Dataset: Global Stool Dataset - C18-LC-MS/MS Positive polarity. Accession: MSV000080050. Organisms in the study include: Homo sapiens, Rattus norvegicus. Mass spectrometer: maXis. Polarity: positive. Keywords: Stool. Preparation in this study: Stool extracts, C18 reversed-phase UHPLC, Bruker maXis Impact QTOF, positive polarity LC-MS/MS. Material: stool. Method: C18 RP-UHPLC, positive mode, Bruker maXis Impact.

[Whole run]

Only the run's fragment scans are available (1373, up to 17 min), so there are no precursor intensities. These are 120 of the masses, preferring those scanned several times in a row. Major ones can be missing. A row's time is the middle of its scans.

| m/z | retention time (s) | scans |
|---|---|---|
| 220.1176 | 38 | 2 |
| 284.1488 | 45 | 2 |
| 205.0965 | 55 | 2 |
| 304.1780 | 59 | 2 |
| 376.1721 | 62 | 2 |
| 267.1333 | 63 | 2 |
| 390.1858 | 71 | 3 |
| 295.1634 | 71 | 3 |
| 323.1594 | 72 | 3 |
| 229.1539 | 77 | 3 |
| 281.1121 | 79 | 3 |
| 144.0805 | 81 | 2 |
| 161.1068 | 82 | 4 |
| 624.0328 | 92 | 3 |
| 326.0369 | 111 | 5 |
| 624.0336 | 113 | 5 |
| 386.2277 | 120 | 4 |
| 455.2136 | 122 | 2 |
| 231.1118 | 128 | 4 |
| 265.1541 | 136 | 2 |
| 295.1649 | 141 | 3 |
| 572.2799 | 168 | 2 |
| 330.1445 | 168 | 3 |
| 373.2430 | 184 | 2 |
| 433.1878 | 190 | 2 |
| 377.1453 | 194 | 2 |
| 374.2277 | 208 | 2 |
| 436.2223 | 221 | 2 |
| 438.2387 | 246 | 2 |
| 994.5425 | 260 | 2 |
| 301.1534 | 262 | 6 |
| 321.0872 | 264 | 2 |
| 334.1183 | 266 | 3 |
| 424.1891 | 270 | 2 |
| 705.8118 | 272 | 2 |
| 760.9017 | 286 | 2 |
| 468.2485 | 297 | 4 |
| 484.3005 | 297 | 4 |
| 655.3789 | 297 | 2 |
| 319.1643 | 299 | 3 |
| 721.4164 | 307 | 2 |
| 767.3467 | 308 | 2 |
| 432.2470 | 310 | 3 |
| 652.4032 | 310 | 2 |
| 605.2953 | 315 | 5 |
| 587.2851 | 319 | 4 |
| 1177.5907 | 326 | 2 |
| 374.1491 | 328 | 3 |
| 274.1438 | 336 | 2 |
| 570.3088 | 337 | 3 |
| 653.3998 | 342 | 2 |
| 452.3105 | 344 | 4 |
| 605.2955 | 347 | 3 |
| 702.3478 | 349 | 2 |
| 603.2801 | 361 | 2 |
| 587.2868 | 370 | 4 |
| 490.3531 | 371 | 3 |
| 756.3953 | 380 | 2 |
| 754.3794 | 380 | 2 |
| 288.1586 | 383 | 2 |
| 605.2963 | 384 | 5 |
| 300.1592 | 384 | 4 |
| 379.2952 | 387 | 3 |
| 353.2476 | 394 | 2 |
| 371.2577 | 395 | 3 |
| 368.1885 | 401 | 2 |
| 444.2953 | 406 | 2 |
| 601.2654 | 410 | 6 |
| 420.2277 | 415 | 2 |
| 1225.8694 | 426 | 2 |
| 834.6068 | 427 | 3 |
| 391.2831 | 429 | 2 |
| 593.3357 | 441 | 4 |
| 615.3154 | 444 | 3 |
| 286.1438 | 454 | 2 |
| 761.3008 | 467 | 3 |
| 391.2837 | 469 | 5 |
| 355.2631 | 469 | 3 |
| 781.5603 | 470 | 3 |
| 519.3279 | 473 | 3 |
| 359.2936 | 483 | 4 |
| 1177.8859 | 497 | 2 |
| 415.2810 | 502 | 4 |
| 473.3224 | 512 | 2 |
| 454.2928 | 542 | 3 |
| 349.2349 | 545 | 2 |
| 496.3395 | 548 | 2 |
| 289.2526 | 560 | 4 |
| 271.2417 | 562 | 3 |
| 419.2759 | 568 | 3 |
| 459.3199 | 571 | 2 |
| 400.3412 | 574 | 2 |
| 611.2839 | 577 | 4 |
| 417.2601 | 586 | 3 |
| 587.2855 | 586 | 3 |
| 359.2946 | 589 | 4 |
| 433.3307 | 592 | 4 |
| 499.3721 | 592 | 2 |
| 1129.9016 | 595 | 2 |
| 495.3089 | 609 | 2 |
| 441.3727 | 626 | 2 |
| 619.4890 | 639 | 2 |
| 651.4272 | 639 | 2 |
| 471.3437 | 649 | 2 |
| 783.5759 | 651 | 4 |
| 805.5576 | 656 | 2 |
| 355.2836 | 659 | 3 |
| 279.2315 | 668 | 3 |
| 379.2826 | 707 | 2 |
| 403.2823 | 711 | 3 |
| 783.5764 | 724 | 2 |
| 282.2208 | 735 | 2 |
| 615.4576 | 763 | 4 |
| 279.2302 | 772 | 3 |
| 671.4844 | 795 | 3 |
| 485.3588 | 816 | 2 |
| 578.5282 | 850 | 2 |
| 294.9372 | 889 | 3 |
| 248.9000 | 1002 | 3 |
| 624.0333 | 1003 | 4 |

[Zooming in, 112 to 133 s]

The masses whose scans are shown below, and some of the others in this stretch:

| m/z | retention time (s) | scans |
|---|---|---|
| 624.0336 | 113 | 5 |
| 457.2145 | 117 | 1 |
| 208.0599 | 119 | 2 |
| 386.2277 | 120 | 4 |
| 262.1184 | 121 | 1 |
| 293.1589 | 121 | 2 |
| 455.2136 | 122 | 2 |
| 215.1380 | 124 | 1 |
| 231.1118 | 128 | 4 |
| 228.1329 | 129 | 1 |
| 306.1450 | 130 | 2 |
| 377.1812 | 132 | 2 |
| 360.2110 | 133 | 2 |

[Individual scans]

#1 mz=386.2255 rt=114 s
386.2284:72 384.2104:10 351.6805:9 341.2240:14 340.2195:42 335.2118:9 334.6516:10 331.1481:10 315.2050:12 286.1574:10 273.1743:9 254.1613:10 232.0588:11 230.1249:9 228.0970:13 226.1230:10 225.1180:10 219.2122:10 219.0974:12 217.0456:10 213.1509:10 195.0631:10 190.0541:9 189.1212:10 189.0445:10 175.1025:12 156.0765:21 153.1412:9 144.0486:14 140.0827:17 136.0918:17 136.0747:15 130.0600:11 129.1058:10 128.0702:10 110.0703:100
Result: Mass differences fit CH2O2 to 340.2195. Fragments with one fitting formula: 128.0702 C6H10NO2+, 110.0703 C5H8N3+.

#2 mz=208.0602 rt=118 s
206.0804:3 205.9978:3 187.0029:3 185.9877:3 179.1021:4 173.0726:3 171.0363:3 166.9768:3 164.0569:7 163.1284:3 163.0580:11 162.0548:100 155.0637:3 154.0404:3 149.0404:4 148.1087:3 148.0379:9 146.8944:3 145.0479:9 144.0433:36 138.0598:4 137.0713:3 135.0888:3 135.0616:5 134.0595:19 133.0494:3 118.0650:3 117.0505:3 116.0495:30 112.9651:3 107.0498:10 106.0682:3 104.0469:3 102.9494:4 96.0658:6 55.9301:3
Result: Tentative composition C10H10NO4+. A better scan would help confirm this.
Assigned peaks:
- 107.0498 = C7H7O+
- 116.0495 = C8H6N+
- 134.0595 = C8H8NO+
- 144.0433 = C9H6NO+
- 148.0379 = C8H6NO2+
- 162.0548 = C9H8NO2+

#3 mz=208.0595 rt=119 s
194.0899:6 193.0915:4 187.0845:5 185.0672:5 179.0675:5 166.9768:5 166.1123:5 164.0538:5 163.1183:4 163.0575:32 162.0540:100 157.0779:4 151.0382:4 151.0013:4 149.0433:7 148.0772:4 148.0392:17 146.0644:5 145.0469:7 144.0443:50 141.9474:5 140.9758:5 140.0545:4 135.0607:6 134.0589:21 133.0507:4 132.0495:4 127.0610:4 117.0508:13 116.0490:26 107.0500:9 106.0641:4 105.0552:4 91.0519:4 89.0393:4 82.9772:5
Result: Tentative composition C10H10NO4+. A better scan would help confirm this.
Assigned peaks:
- 106.0641 = C7H8N+
- 116.0490 = C8H6N+
- 134.0589 = C8H8NO+
- 144.0443 = C9H6NO+
- 148.0392 = C8H6NO2+
- 151.0382 = C8H7O3+
- 162.0540 = C9H8NO2+

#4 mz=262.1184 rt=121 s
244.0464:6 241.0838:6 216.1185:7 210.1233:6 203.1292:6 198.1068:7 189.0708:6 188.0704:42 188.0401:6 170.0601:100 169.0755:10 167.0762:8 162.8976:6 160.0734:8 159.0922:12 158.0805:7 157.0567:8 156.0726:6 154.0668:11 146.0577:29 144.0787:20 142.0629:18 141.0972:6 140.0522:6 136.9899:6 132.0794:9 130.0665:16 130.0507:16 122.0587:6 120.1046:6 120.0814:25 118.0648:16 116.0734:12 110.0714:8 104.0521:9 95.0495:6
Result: Tentatively Glycyl-tryptophan, NCC(=O)NC(Cc1c[nH]c2ccccc12)C(=O)O or a related isomer (C13H15N3O3, [M+H]+). Likely class: Carboxylic acids and derivatives.
Assigned peaks:
- 95.0495 = C6H7O+
- 110.0714 = C5H8N3+
- 118.0648 = C8H8N+
- 122.0587 = C7H8NO+
- 132.0794 = C9H10N+
- 158.0805 = C7H12NO3+
- 169.0755 = C11H9N2+
- 170.0601 = C11H8NO+
- 188.0704 = C11H10NO2+

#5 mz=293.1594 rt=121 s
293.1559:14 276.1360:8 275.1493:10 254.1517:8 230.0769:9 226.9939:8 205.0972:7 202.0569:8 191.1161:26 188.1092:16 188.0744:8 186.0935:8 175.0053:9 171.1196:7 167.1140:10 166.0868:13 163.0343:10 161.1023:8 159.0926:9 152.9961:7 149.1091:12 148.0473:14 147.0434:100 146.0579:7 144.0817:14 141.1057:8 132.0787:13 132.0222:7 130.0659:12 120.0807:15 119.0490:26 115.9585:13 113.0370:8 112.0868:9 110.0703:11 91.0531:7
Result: Tentative composition C14H21N4O3+. A better scan would help confirm this.
Ranked candidates for C14H20N4O3 [M+H]+:
- N=C(N)NCC(O)CCNC(=O)C=Cc1ccc(O)cc1: 15%
- something else: 85%
Assigned peaks:
- 91.0531 = C7H7+
- 110.0703 = C5H8N3+
- 112.0868 = C5H10N3+
- 119.0490 = C8H7O+
- 120.0807 = C8H10N+
- 147.0434 = C9H7O2+
- 161.1023 = C5H13N4O2+
- 167.1140 = C4H15N4O3+
- 205.0972 = C11H13N2O2+
- 275.1493 = C14H19N4O2+

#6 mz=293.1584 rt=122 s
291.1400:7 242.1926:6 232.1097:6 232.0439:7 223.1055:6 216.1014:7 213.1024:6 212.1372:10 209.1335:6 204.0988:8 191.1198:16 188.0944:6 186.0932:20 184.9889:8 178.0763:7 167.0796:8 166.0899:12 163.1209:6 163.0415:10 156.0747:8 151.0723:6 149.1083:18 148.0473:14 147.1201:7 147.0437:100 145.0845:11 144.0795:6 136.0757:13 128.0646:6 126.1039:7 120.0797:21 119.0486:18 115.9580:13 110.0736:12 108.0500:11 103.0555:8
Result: Fragments with one fitting formula: 144.0795 C10H10N+, 136.0757 C8H10NO+, 120.0797 C8H10N+.

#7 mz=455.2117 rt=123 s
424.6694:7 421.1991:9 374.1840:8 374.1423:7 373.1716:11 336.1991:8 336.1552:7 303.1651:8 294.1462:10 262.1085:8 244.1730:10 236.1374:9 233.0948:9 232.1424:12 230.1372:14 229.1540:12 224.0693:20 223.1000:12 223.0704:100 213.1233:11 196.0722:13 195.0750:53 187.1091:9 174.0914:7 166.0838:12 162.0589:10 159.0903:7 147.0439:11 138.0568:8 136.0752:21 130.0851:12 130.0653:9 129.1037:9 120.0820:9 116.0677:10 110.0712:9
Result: Fragments with one fitting formula: 159.0903 C10H11N2+, 130.0653 C9H8N+.

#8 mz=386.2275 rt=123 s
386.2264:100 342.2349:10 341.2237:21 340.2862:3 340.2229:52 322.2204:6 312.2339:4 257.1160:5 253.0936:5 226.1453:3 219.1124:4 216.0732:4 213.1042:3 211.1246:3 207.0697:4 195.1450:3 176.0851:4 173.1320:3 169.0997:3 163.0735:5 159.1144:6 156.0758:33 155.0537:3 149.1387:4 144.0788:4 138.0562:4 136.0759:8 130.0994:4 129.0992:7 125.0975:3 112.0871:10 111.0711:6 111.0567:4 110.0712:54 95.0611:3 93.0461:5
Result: Candidate ion formulas, none certain: C18H32N3O6+ 0.66. If right, neutral C18H31N3O6, [M+H]+. Under C18H32N3O6+: assigned product ions: 340.2229 C17H30N3O4+, 257.1160 C16H17O3+, 173.1320 C13H17+, 169.0997 C13H13+, 156.0758 C6H10N3O2+, 155.0537 C4H11O6+, 136.0759 C8H10NO+, 112.0871 C5H10N3+, 110.0712 C5H8N3+.

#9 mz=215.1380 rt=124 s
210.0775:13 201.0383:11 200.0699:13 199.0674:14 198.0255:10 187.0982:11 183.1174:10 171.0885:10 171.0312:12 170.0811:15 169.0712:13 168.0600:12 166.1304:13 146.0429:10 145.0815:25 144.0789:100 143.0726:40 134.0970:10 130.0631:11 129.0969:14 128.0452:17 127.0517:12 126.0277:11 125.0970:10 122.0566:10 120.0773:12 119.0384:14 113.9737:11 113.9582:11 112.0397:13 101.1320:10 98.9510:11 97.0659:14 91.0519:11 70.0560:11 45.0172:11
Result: Tentative composition C10H19N2O3+. Possibly formed in the source. Much of the strong signal is not assigned to this ion.

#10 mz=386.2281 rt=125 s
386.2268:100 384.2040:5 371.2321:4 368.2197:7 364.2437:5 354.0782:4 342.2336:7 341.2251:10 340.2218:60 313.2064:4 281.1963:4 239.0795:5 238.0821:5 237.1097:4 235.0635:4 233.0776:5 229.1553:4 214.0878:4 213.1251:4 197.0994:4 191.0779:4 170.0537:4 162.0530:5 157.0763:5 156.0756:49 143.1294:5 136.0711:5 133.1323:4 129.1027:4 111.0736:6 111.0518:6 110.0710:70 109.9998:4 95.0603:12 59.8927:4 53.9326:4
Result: Mass differences fit CH2O2 to 340.2218. Candidate ion formulas, none certain: C18H32N3O6+ 0.87. If right, neutral C18H31N3O6, [M+H]+. Under C18H32N3O6+: assigned ions: 340.2218 C17H30N3O4+, 281.1963 C13H29O6+, 156.0756 C6H10N3O2+, 136.0711 C3H10N3O3+, 133.1323 C6H17N2O+, 129.1027 C6H13N2O+, 110.0710 C5H8N3+, 95.0603 C5H7N2+.

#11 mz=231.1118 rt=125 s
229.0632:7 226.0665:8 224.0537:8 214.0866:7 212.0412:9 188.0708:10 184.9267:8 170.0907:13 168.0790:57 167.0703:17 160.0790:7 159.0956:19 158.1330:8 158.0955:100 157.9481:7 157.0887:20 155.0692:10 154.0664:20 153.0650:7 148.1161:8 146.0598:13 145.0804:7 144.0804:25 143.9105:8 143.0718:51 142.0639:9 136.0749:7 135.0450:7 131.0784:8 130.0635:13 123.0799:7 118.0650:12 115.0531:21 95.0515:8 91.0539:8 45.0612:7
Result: Tentatively Tetrahydroharman-3-carboxylic acid, CC1NC(C(=O)O)Cc2c1[nH]c1ccccc21 (C13H14N2O2, [M+H]+). Likely class: Harmala alkaloids.
Ranked candidates for C13H14N2O2 [M+H]+:
- Tetrahydroharman-3-carboxylic acid, CC1NC(C(=O)O)Cc2c1[nH]c1ccccc21: 68%
- CC1c2c([nH]c3ccccc23)CNC1C(=O)O: 4%
- something else: 28%
Assigned peaks:
- 91.0539 = C7H7+
- 115.0531 = C9H7+
- 118.0650 = C8H8N+
- 123.0799 = C8H11O+
- 136.0749 = C8H10NO+
- 142.0639 = C10H8N+
- 143.0718 = C10H9N+•
- 144.0804 = C10H10N+
- 146.0598 = C9H8NO+
- 153.0650 = C7H9N2O2+
- 157.0887 = C11H11N+•
- 158.0955 = C11H12N+
- 188.0708 = C11H10NO2+
- 214.0866 = C13H12NO2+

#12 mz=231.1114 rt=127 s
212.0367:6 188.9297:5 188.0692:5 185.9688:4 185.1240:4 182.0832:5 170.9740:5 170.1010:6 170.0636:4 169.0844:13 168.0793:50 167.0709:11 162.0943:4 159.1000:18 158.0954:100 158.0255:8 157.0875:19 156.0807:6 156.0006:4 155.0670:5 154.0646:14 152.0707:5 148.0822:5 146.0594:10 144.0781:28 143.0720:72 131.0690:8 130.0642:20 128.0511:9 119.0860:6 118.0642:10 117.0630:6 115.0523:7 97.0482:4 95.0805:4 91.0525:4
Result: The ion is C13H15N2O2+. A better scan would help confirm this.
Ranked candidates for C13H14N2O2 [M+H]+:
- Tetrahydroharman-3-carboxylic acid, CC1NC(C(=O)O)Cc2c1[nH]c1ccccc21: 12%
- something else: 88%
Assigned peaks:
- 118.0642 = C8H8N+
- 119.0860 = C9H11+
- 130.0642 = C9H8N+
- 143.0720 = C10H9N+•
- 146.0594 = C9H8NO+
- 152.0707 = C8H10NO2+
- 154.0646 = C11H8N+
- 156.0807 = C11H10N+
- 157.0875 = C11H11N+•
- 158.0954 = C11H12N+
- 168.0793 = C12H10N+
- 188.0692 = C11H10NO2+

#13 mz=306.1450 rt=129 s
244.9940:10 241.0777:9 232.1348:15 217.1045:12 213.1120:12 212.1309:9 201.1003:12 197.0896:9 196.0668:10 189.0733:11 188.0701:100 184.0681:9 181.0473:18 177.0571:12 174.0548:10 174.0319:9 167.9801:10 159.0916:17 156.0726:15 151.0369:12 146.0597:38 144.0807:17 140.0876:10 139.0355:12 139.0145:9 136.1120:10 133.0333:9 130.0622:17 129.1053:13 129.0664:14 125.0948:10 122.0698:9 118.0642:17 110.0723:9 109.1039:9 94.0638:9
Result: Tentative composition C15H20N3O4+. Likely class: Carboxylic acids and derivatives.
Ranked candidates for C15H19N3O4 [M+H]+:
- Thr-Trp, CC(O)C(N)C(=O)NC(Cc1c[nH]c2ccccc12)C(=O)O: 15%
- something else: 85%
Assigned peaks:
- 118.0642 = C8H8N+
- 125.0948 = C8H13O+
- 129.0664 = C5H9N2O2+
- 136.1120 = C9H14N+
- 144.0807 = C10H10N+
- 146.0597 = C9H8NO+
- 151.0369 = C6H5N3O2+•
- 159.0916 = C10H11N2+
- 174.0548 = C10H8NO2+
- 177.0571 = C13H7N+•
- 181.0473 = C7H7N3O3+•
- 188.0701 = C11H10NO2+
- 213.1120 = C11H17O4+

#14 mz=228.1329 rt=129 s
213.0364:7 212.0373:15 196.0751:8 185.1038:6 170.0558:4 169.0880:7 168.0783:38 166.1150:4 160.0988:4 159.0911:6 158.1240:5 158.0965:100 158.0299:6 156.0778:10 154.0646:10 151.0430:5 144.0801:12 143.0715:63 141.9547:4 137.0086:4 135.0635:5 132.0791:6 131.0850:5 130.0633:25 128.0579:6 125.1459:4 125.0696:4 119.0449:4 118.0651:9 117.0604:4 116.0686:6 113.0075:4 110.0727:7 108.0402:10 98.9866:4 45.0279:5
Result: No confident match or formula.

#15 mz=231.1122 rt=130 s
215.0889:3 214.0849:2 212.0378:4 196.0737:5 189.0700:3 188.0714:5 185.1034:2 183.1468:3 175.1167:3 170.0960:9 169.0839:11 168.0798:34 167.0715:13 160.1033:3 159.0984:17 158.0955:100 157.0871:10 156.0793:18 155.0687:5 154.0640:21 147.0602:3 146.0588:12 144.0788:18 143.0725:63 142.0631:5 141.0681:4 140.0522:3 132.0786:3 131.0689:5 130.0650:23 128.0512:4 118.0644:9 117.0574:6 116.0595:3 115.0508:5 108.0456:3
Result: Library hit: Tetrahydroharman-3-carboxylic acid; C13H14N2O2; [M+H]+; CC1NC(C(=O)O)Cc2c1[nH]c1ccccc21.
Assigned peaks:
- 115.0508 = C4H7N2O2+
- 118.0644 = C8H8N+
- 130.0650 = C9H8N+ indolylmethyl (quinolinium)
- 143.0725 = C10H9N+•
- 146.0588 = C9H8NO+
- 154.0640 = C11H8N+
- 156.0793 = C11H10N+
- 158.0955 = C11H12N+
- 167.0715 = C12H9N+•
- 168.0798 = C12H10N+

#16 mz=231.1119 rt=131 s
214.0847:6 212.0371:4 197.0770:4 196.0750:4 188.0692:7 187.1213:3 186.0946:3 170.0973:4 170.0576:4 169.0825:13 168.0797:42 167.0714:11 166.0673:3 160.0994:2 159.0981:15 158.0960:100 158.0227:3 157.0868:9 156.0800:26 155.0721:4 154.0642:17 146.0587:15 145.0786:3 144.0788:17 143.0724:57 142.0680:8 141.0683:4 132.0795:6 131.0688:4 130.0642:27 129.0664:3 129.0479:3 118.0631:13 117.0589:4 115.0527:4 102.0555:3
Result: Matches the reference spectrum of Tetrahydroharman-3-carboxylic acid. Formula C13H14N2O2, ion [M+H]+, structure CC1NC(C(=O)O)Cc2c1[nH]c1ccccc21.
Assigned peaks:
- 130.0642 = C9H8N+ indolylmethyl (quinolinium)
- 143.0724 = C10H9N+•
- 146.0587 = C9H8NO+
- 154.0642 = C11H8N+
- 156.0800 = C11H10N+
- 158.0960 = C11H12N+
- 167.0714 = C12H9N+•
- 168.0797 = C12H10N+
- 188.0692 = C11H10NO2+
- 196.0750 = C13H10NO+
- 214.0847 = C13H12NO2+

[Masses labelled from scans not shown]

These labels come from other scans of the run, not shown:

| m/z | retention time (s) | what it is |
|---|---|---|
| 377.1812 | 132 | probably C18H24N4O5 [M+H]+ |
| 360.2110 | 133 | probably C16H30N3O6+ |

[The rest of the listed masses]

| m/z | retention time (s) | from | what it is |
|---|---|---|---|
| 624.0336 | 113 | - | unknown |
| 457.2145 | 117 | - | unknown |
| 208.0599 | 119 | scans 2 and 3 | tentatively C10H10NO4+ |
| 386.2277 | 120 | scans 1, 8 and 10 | unknown |
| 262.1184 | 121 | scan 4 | tentatively Glycyl-tryptophan or an isomer, C13H15N3O3 [M+H]+ |
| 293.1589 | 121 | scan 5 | tentatively C14H21N4O3+ |
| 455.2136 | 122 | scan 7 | unknown |
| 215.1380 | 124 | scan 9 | tentatively C10H19N2O3+ (the spectrum may be mixed) |
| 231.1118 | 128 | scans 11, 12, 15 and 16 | putatively Tetrahydroharman-3-carboxylic acid, C13H14N2O2 [M+H]+ |
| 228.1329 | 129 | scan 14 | unknown |
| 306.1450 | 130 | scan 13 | tentatively C15H20N3O4+ |